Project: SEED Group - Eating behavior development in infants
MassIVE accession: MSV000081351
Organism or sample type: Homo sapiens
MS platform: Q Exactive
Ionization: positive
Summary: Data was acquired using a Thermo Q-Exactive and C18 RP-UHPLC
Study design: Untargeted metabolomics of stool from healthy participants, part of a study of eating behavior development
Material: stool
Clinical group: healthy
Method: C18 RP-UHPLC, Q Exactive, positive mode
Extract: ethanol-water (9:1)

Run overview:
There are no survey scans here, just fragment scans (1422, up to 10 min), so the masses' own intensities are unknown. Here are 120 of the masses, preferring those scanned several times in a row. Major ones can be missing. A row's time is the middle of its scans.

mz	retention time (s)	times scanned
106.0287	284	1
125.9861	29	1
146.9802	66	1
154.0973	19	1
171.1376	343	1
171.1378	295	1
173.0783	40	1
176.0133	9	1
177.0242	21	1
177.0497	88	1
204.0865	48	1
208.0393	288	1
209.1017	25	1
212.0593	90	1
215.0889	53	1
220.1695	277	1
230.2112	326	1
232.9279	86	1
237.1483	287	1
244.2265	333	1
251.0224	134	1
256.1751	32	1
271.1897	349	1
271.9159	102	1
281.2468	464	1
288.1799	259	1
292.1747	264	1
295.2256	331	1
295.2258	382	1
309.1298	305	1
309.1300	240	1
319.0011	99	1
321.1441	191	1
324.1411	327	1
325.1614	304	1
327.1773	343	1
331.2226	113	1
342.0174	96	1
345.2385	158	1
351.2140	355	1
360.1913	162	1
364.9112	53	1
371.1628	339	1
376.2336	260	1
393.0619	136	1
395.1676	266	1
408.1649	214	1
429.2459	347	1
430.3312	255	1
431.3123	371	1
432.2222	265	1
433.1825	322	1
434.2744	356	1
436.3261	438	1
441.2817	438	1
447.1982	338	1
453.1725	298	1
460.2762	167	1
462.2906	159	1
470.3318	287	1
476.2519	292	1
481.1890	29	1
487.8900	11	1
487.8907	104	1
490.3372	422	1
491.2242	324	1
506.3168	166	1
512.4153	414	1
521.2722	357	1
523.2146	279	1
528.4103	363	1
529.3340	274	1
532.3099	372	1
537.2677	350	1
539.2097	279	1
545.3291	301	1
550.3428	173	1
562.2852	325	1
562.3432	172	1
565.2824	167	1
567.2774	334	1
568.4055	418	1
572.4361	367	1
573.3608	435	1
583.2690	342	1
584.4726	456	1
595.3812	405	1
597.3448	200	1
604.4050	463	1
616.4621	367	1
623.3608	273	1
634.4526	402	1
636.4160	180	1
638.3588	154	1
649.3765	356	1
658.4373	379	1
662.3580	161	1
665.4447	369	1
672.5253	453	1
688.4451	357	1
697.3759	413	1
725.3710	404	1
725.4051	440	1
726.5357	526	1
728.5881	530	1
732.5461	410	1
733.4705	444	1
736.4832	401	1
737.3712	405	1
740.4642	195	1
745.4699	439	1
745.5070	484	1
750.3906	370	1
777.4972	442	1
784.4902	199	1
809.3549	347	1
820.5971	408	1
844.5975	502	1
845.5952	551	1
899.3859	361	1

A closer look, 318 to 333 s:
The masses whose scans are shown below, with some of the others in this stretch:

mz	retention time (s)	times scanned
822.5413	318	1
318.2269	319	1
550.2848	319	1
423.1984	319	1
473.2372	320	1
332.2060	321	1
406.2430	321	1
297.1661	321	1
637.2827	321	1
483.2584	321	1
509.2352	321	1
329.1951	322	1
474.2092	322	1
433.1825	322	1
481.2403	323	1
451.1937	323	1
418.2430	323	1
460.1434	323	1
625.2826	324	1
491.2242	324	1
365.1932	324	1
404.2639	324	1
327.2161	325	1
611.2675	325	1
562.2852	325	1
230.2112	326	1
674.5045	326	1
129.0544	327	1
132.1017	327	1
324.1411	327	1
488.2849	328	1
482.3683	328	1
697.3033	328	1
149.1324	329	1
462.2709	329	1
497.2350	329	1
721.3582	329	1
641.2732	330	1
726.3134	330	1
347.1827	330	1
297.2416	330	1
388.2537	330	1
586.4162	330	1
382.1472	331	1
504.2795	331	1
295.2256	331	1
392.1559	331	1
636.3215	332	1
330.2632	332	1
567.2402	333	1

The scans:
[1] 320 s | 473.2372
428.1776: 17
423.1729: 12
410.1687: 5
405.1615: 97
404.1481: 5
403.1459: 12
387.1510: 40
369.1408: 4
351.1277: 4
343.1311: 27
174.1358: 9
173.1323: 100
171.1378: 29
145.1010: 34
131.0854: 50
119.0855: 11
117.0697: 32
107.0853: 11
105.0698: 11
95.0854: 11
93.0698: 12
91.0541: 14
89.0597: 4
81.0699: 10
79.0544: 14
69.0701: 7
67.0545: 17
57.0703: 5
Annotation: Ion formula C23H37O10+; adduct and structure open.
Fragment ions:
  173.1323 = C13H17+
  171.1378 = C10H19O2+
  145.1010 = C11H13+
  131.0854 = C10H11+
  119.0855 = C9H11+
  117.0697 = C9H9+
  107.0853 = C8H11+
  105.0698 = C8H9+
  95.0854 = C7H11+
  93.0698 = C7H9+
  91.0541 = C7H7+
  89.0597 = C4H9O2+
  81.0699 = C6H9+
  79.0544 = C6H7+
  69.0701 = C5H9+
  67.0545 = C5H7+
  57.0703 = C4H9+

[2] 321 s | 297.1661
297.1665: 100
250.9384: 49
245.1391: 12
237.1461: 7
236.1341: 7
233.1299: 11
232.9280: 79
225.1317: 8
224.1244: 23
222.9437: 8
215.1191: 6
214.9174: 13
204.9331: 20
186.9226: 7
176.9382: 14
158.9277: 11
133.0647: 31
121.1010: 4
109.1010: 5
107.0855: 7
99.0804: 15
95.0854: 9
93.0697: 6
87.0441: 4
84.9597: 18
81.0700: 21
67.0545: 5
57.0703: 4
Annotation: Likely inorganic or metal-containing ion. A better scan would help confirm this.

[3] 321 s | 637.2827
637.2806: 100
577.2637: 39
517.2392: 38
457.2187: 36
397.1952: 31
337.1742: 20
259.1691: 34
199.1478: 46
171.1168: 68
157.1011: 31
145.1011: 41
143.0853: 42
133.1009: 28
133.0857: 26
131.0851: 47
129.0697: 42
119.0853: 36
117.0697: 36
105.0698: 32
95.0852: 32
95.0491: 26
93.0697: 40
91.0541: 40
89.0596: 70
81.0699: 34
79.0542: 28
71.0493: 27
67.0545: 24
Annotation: Best ion formula, uncertain: C30H46NaO13+.
Fragment ions:
  637.2806 = C30H46NaO13+ (precursor)
  517.2392 = C26H38NaO9+
  457.2187 = C24H34NaO7+
  259.1691 = C17H23O2+
  199.1478 = C15H19+
  171.1168 = C13H15+
  157.1011 = C12H13+
  145.1011 = C11H13+
  143.0853 = C11H11+
  131.0851 = C10H11+
  129.0697 = C10H9+
  119.0853 = C9H11+
  117.0697 = C9H9+
  105.0698 = C8H9+
  95.0852 = C7H11+
  95.0491 = C6H7O+
  93.0697 = C7H9+
  91.0541 = C7H7+
  89.0596 = C4H9O2+
  81.0699 = C6H9+
  79.0542 = C6H7+
  71.0493 = C4H7O+
  67.0545 = C5H7+

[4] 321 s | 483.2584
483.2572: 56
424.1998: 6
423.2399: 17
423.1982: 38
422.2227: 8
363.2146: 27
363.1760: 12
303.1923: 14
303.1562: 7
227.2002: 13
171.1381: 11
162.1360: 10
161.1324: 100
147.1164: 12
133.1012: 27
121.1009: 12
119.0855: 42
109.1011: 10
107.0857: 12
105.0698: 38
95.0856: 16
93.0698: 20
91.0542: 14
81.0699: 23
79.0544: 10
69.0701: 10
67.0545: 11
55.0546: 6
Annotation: Best ion formula, uncertain: C26H35N4O5+. The call may need more than this one scan.
Fragment ions:
  483.2572 = C26H35N4O5+ (precursor)
  423.2399 = C24H31N4O3+ (C2H4O2 lost)
  303.1923 = C14H27N2O5+
  227.2002 = C14H27O2+
  171.1381 = C10H19O2+
  161.1324 = C12H17+
  147.1164 = C11H15+
  121.1009 = C9H13+
  119.0855 = C9H11+
  109.1011 = C8H13+
  107.0857 = C8H11+
  105.0698 = C8H9+
  95.0856 = C7H11+
  93.0698 = C7H9+
  91.0542 = C7H7+
  81.0699 = C6H9+
  79.0544 = C6H7+
  69.0701 = C5H9+
  67.0545 = C5H7+
  55.0546 = C4H7+

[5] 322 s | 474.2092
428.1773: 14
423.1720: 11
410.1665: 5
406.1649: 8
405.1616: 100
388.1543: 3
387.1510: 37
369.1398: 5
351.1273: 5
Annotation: Ranked ion formulas (unconfirmed): C18H37NO11P+ 0.13.

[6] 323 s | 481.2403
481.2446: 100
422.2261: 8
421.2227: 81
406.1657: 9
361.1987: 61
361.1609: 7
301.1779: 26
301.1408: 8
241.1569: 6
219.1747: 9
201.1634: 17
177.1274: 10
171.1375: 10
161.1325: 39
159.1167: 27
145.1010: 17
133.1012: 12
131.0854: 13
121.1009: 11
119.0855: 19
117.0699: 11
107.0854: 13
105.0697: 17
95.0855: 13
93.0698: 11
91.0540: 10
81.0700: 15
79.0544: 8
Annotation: Neutral losses: C6H12O6 to 301.1779. Low-mass fragments fit 161.1325 C12H17+, 159.1167 C12H15+, 145.1010 C11H13+, 131.0854 C10H11+, 121.1009 C9H13+, 119.0855 C9H11+, 117.0699 C9H9+, 107.0854 C8H11+, 105.0697 C8H9+, 95.0855 C7H11+, 93.0698 C7H9+, 91.0540 C7H7+, 81.0700 C6H9+, 79.0544 C6H7+. Ranked ion formulas (unconfirmed): C25H37O9+ 0.20.

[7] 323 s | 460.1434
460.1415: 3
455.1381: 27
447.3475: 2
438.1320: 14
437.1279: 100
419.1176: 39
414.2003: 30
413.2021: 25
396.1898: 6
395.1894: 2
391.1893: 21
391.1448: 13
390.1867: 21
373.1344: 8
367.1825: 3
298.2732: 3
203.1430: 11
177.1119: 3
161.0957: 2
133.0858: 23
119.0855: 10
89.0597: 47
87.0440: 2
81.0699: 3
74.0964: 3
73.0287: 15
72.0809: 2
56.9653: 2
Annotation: Low-mass fragments fit 119.0855 C9H11+, 89.0597 C4H9O2+, 73.0287 C3H5O2+.

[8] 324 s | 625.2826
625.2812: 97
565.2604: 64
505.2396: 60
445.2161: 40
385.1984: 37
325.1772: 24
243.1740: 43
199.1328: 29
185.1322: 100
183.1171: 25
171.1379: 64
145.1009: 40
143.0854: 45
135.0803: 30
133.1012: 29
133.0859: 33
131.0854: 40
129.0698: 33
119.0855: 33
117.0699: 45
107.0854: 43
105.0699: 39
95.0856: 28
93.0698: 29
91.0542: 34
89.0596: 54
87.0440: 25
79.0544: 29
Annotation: Neutral losses: C2H4O2 to 565.2604. Low-mass fragments fit 145.1009 C11H13+, 143.0854 C11H11+, 131.0854 C10H11+, 129.0698 C10H9+, 119.0855 C9H11+, 117.0699 C9H9+, 107.0854 C8H11+, 105.0699 C8H9+, 95.0856 C7H11+, 93.0698 C7H9+, 91.0542 C7H7+, 89.0596 C4H9O2+, 87.0440 C4H7O2+, 79.0544 C6H7+.

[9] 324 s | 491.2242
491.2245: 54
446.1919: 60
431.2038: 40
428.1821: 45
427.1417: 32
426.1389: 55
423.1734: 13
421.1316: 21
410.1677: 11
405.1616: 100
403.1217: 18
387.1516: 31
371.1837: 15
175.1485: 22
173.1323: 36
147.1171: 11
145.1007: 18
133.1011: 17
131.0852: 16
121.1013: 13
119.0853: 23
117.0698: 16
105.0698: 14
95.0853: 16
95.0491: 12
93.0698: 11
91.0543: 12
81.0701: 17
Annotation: C24H36NaO9+; most likely C24H36O9 as [M+Na]+. No structure assigned.
Fragment ions:
  491.2245 = C24H36NaO9+ (precursor)
  446.1919 = C22H31NaO8+•
  431.2038 = C22H32NaO7+ (C2H4O2 lost)
  175.1485 = C13H19+
  173.1323 = C13H17+
  147.1171 = C11H15+
  145.1007 = C11H13+
  131.0852 = C10H11+
  121.1013 = C9H13+
  119.0853 = C9H11+
  117.0698 = C9H9+
  105.0698 = C8H9+
  95.0853 = C7H11+
  95.0491 = C6H7O+
  93.0698 = C7H9+
  91.0543 = C7H7+
  81.0701 = C6H9+

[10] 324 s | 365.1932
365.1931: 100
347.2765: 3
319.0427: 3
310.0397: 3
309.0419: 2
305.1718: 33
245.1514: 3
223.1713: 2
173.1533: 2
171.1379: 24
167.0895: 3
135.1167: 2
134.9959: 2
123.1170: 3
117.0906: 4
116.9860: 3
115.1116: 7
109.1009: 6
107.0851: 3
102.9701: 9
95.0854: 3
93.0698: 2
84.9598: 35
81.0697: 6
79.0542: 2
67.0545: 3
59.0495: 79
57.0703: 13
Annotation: Best ion formula, uncertain: C18H30NaO6+. A better scan would help confirm this.
Fragment ions:
  365.1931 = C18H30NaO6+ (precursor)
  305.1718 = C16H26NaO4+ (C2H4O2 lost)
  245.1514 = C14H22NaO2+
  171.1379 = C10H19O2+
  117.0906 = C6H13O2+
  115.1116 = C7H15O+
  109.1009 = C8H13+
  107.0851 = C8H11+
  81.0697 = C6H9+
  59.0495 = C3H7O+
  57.0703 = C4H9+

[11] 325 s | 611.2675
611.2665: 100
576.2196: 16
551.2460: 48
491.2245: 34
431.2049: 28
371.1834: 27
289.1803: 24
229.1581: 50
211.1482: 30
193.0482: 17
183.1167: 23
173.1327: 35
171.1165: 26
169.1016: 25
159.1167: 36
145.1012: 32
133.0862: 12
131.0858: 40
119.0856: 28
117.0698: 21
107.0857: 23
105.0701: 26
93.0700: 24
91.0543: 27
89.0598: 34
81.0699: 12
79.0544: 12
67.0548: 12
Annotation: C28H44NaO13+; most likely C28H44O13 as [M+Na]+. No structure assigned. Another ion of the same compound would help confirm this.
Fragment ions:
  611.2665 = C28H44NaO13+ (precursor)
  551.2460 = C26H40NaO11+ (C2H4O2 lost)
  431.2049 = C22H32NaO7+
  371.1834 = C20H28NaO5+
  289.1803 = C18H25O3+
  229.1581 = C16H21O+
  211.1482 = C16H19+
  183.1167 = C14H15+
  173.1327 = C13H17+
  171.1165 = C13H15+
  169.1016 = C13H13+
  159.1167 = C12H15+
  145.1012 = C11H13+
  131.0858 = C10H11+
  119.0856 = C9H11+
  117.0698 = C9H9+
  107.0857 = C8H11+
  105.0701 = C8H9+
  93.0700 = C7H9+
  91.0543 = C7H7+
  89.0598 = C4H9O2+
  81.0699 = C6H9+
  79.0544 = C6H7+
  67.0548 = C5H7+

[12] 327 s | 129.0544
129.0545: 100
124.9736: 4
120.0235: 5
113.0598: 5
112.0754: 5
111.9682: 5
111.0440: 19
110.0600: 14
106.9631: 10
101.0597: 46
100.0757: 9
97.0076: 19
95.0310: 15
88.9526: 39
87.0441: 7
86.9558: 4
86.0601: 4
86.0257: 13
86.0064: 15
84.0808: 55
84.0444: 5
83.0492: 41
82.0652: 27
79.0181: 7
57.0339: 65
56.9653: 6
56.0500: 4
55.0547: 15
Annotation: Neutral losses: H2O to 111.0440, CO to 101.0597, CH2O2 to 83.0492, C2H2O3 to 55.0547. Low-mass fragments fit 87.0441 C4H7O2+, 84.0444 C4H6NO+, 57.0339 C3H5O+, 56.0500 C3H6N+, 55.0547 C4H7+.

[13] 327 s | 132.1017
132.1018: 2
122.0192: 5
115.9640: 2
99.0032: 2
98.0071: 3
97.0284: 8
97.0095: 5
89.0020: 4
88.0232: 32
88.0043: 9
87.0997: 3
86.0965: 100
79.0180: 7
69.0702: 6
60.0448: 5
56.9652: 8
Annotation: [M+H]+ of C6H13NO2; a weak lead is Leucine, CC(C)CC(N)C(=O)O or something close to it. Likely class: Carboxylic acids and derivatives.
Fragment ions:
  132.1018 = C6H14NO2+ (precursor)
  86.0965 = C5H12N+ (CH2O2 lost)
  69.0702 = C5H9+ (CH5NO2 lost)
  60.0448 = C2H6NO+ (C4H8O lost)

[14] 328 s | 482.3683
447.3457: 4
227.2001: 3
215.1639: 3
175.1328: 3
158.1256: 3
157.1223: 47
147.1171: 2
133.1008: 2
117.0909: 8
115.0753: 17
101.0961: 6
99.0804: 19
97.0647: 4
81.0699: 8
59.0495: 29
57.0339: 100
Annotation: C24H52NO8+; most likely C24H48O8 as [M+NH4]+. No structure assigned.
Chance of each structure for C24H48O8 [M+NH4]+:
  C=CCOCC(C)OCC(C)OCC(C)OCC(C)OCC(C)OCC(C)OCC(C)O (in silico) (10%)
  1,5,9,13,17,21,25,29-octaoxacyclodotriacontane, C1COCCCOCCCOCCCOCCCOCCCOCCCOCCCOC1 (8%)
  something else (82%)
Fragment ions:
  157.1223 = C9H17O2+
  117.0909 = C6H13O2+
  115.0753 = C6H11O2+
  101.0961 = C6H13O+
  99.0804 = C6H11O+
  81.0699 = C6H9+
  59.0495 = C3H7O+
  57.0339 = C3H5O+

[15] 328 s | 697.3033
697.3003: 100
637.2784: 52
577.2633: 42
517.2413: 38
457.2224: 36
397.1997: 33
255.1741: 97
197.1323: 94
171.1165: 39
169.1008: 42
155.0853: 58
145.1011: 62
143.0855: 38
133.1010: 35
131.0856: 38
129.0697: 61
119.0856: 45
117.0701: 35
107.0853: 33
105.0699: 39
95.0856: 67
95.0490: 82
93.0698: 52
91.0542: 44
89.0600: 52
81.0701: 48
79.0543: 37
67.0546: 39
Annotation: Neutral losses: C6H12O6 to 517.2413. Low-mass fragments fit 171.1165 C13H15+, 169.1008 C13H13+, 155.0853 C12H11+, 145.1011 C11H13+, 143.0855 C11H11+, 131.0856 C10H11+, 129.0697 C10H9+, 119.0856 C9H11+, 117.0701 C9H9+, 107.0853 C8H11+, 105.0699 C8H9+, 95.0856 C7H11+, 93.0698 C7H9+, 91.0542 C7H7+, 89.0600 C4H9O2+, 81.0701 C6H9+, 79.0543 C6H7+, 67.0546 C5H7+. Ranked ion formulas (unconfirmed): C34H49O15+ 0.24; C29H49N2O17+ 0.11.

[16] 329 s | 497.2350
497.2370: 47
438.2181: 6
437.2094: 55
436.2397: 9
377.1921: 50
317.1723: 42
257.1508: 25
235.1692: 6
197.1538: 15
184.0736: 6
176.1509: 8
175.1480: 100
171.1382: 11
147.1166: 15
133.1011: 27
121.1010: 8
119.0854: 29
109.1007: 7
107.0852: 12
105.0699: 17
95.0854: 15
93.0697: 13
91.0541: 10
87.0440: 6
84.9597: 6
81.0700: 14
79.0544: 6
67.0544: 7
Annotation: Neutral losses: C6H12O6 to 317.1723. Low-mass fragments fit 147.1166 C11H15+, 121.1010 C9H13+, 119.0854 C9H11+, 109.1007 C8H13+, 107.0852 C8H11+, 105.0699 C8H9+, 95.0854 C7H11+, 93.0697 C7H9+, 91.0541 C7H7+, 87.0440 C4H7O2+, 81.0700 C6H9+, 79.0544 C6H7+, 67.0544 C5H7+.

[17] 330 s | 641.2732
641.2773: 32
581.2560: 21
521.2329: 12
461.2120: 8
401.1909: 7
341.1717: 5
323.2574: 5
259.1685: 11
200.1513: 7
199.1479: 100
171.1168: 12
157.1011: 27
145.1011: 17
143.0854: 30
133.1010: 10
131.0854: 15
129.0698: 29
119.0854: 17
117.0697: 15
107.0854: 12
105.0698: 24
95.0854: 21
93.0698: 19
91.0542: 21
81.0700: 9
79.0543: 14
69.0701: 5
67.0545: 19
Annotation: Low-mass fragments fit 171.1168 C13H15+, 157.1011 C12H13+, 145.1011 C11H13+, 143.0854 C11H11+, 131.0854 C10H11+, 129.0698 C10H9+, 119.0854 C9H11+, 117.0697 C9H9+, 107.0854 C8H11+, 105.0698 C8H9+, 95.0854 C7H11+, 93.0698 C7H9+, 91.0542 C7H7+, 81.0700 C6H9+, 79.0543 C6H7+, 67.0545 C5H7+. Ranked ion formulas (unconfirmed): C38H41O9+ 0.15.

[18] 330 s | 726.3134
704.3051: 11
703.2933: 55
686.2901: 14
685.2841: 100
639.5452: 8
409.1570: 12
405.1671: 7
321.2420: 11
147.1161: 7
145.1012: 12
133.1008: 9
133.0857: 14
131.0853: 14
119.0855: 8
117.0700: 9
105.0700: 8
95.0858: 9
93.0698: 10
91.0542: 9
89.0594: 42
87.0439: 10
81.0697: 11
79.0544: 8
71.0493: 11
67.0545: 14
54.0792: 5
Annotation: Low-mass fragments fit 147.1161 C11H15+, 145.1012 C11H13+, 131.0853 C10H11+, 119.0855 C9H11+, 117.0700 C9H9+, 105.0700 C8H9+, 95.0858 C7H11+, 93.0698 C7H9+, 91.0542 C7H7+, 89.0594 C4H9O2+, 87.0439 C4H7O2+, 81.0697 C6H9+, 79.0544 C6H7+, 67.0545 C5H7+.

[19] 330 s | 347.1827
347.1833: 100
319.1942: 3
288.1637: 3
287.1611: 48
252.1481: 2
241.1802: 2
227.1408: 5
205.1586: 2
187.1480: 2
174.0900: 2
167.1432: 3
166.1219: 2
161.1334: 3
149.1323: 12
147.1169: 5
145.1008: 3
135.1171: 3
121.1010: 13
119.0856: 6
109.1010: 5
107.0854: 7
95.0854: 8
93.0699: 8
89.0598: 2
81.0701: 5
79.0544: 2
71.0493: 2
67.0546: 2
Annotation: C18H28NaO5+; most likely C18H28O5 as [M+Na]+. No structure assigned.
Fragment ions:
  347.1833 = C18H28NaO5+ (precursor)
  287.1611 = C16H24NaO3+ (C2H4O2 lost)
  241.1802 = C14H25O3+
  227.1408 = C14H20NaO+
  205.1586 = C14H21O+
  187.1480 = C14H19+
  167.1432 = C11H19O+
  161.1334 = C12H17+
  149.1323 = C11H17+
  147.1169 = C11H15+
  145.1008 = C11H13+
  135.1171 = C10H15+
  121.1010 = C9H13+
  119.0856 = C9H11+
  109.1010 = C8H13+
  107.0854 = C8H11+
  95.0854 = C7H11+
  93.0699 = C7H9+
  81.0701 = C6H9+
  79.0544 = C6H7+
  71.0493 = C4H7O+
  67.0546 = C5H7+

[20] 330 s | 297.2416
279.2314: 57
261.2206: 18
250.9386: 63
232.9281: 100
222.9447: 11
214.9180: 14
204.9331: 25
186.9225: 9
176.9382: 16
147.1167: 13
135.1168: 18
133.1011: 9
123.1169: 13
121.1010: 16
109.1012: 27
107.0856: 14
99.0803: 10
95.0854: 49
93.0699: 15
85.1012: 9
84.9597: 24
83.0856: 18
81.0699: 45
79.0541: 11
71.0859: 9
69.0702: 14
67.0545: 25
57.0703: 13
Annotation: Ion formula C18H33O3+; adduct and structure open.
Fragment ions:
  279.2314 = C18H31O2+ (H2O lost)
  261.2206 = C18H29O+ (2 H2O lost)
  147.1167 = C11H15+
  135.1168 = C10H15+
  123.1169 = C9H15+
  121.1010 = C9H13+
  109.1012 = C8H13+
  107.0856 = C8H11+
  99.0803 = C6H11O+
  95.0854 = C7H11+
  93.0699 = C7H9+
  85.1012 = C6H13+
  83.0856 = C6H11+
  81.0699 = C6H9+
  79.0541 = C6H7+
  71.0859 = C5H11+
  69.0702 = C5H9+
  67.0545 = C5H7+
  57.0703 = C4H9+

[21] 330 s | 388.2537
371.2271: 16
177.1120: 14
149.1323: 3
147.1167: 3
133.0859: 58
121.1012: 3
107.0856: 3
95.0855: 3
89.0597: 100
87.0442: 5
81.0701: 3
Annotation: Likely Octaethylene glycol, OCCOCCOCCOCCOCCOCCOCCOCCO (C16H34O9, [M+NH4]+). Likely class: Organooxygen compounds.
Chance of each structure for C16H34O9 [M+NH4]+:
  Octaethylene glycol, OCCOCCOCCOCCOCCOCCOCCOCCO (89%)
  something else (11%)
Fragment ions:
  371.2271 = C16H35O9+ (NH3 lost)
  177.1120 = C8H17O4+
  89.0597 = C4H9O2+
  87.0442 = C4H7O2+

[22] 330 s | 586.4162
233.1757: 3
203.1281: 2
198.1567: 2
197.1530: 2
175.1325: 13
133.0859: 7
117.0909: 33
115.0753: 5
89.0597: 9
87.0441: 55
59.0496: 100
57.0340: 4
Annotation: C28H60NO11+; most likely C28H56O11 as [M+NH4]+. No structure assigned. Likely class: Organooxygen compounds.
Fragment ions:
  175.1325 = C9H19O3+
  117.0909 = C6H13O2+
  115.0753 = C6H11O2+
  89.0597 = C4H9O2+
  87.0441 = C4H7O2+
  59.0496 = C3H7O+
  57.0340 = C3H5O+

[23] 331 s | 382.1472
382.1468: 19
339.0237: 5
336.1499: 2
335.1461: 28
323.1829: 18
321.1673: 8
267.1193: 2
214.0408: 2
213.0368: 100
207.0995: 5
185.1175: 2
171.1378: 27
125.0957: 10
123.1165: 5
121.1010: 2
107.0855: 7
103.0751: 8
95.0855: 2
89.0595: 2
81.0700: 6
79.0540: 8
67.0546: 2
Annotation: Low-mass fragments fit 107.0855 C8H11+, 81.0700 C6H9+, 79.0540 C6H7+. Ranked ion formulas (unconfirmed): C22H24NO3S+ 0.15; C16H25NNaO8+ 0.12.

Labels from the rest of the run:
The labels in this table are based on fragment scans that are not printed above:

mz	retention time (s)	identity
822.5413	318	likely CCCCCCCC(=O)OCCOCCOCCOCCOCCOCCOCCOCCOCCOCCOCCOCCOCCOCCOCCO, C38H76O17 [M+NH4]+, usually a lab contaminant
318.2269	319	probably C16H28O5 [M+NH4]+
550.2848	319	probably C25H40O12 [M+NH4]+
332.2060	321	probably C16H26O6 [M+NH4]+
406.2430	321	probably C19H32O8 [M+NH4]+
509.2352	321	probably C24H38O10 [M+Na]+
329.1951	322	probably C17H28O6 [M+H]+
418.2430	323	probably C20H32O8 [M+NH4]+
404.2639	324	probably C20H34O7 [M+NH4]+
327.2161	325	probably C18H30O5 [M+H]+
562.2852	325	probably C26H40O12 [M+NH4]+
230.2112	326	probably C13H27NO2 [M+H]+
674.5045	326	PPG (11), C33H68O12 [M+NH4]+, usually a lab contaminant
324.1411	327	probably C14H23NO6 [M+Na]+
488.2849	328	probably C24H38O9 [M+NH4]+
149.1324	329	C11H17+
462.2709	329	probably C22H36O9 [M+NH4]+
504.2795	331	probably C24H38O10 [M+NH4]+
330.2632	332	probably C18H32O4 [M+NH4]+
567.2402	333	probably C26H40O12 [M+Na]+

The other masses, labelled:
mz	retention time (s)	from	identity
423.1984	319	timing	probably [M+Na]+ of the molecule that gives 418.2430 (C20H32O8)
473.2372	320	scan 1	C23H37O10+
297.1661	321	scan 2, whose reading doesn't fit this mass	unknown
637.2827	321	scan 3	tentatively C30H46NaO13+
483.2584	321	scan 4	tentatively C26H35N4O5+
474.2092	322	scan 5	unknown
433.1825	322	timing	probably [M+2Na-H]+ of the molecule that gives 406.2430 (C19H32O8)
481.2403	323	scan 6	unknown
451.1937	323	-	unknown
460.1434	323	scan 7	unknown
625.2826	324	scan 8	unknown
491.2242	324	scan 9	probably C24H36O9 [M+Na]+
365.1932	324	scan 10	tentatively C18H30NaO6+
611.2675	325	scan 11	probably C28H44O13 [M+Na]+
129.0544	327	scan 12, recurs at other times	unknown (perhaps background, or a peak's tail)
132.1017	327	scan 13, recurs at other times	tentatively Leucine or an isomer, C6H13NO2 [M+H]+ (perhaps background, or a peak's tail)
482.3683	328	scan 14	probably C24H48O8 [M+NH4]+
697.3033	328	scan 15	unknown
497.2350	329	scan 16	unknown
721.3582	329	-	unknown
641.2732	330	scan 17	unknown
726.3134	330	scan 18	unknown
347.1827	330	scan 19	probably C18H28O5 [M+Na]+
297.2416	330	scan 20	C18H33O3+
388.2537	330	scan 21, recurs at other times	likely Octaethylene glycol, C16H34O9 [M+NH4]+, usually a lab contaminant (perhaps background, or a peak's tail)
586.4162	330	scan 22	probably C28H56O11 [M+NH4]+
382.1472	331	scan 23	unknown
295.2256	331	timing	probably [M+H-H2O]+ of the molecule that gives 330.2632 (C18H32O4)
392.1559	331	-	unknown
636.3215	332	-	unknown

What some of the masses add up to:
- At 321 s, 2 masses probably come from one molecule, C19H32O8: 406.2430 [M+NH4]+ and 433.1825 [M+2Na-H]+.
- At 323 s, 2 masses probably come from one molecule, C20H32O8: 418.2430 [M+NH4]+ and 423.1984 [M+Na]+.
- At 332 s, 2 masses probably come from one molecule, C18H32O4: 330.2632 [M+NH4]+ and 295.2256 [M+H-H2O]+.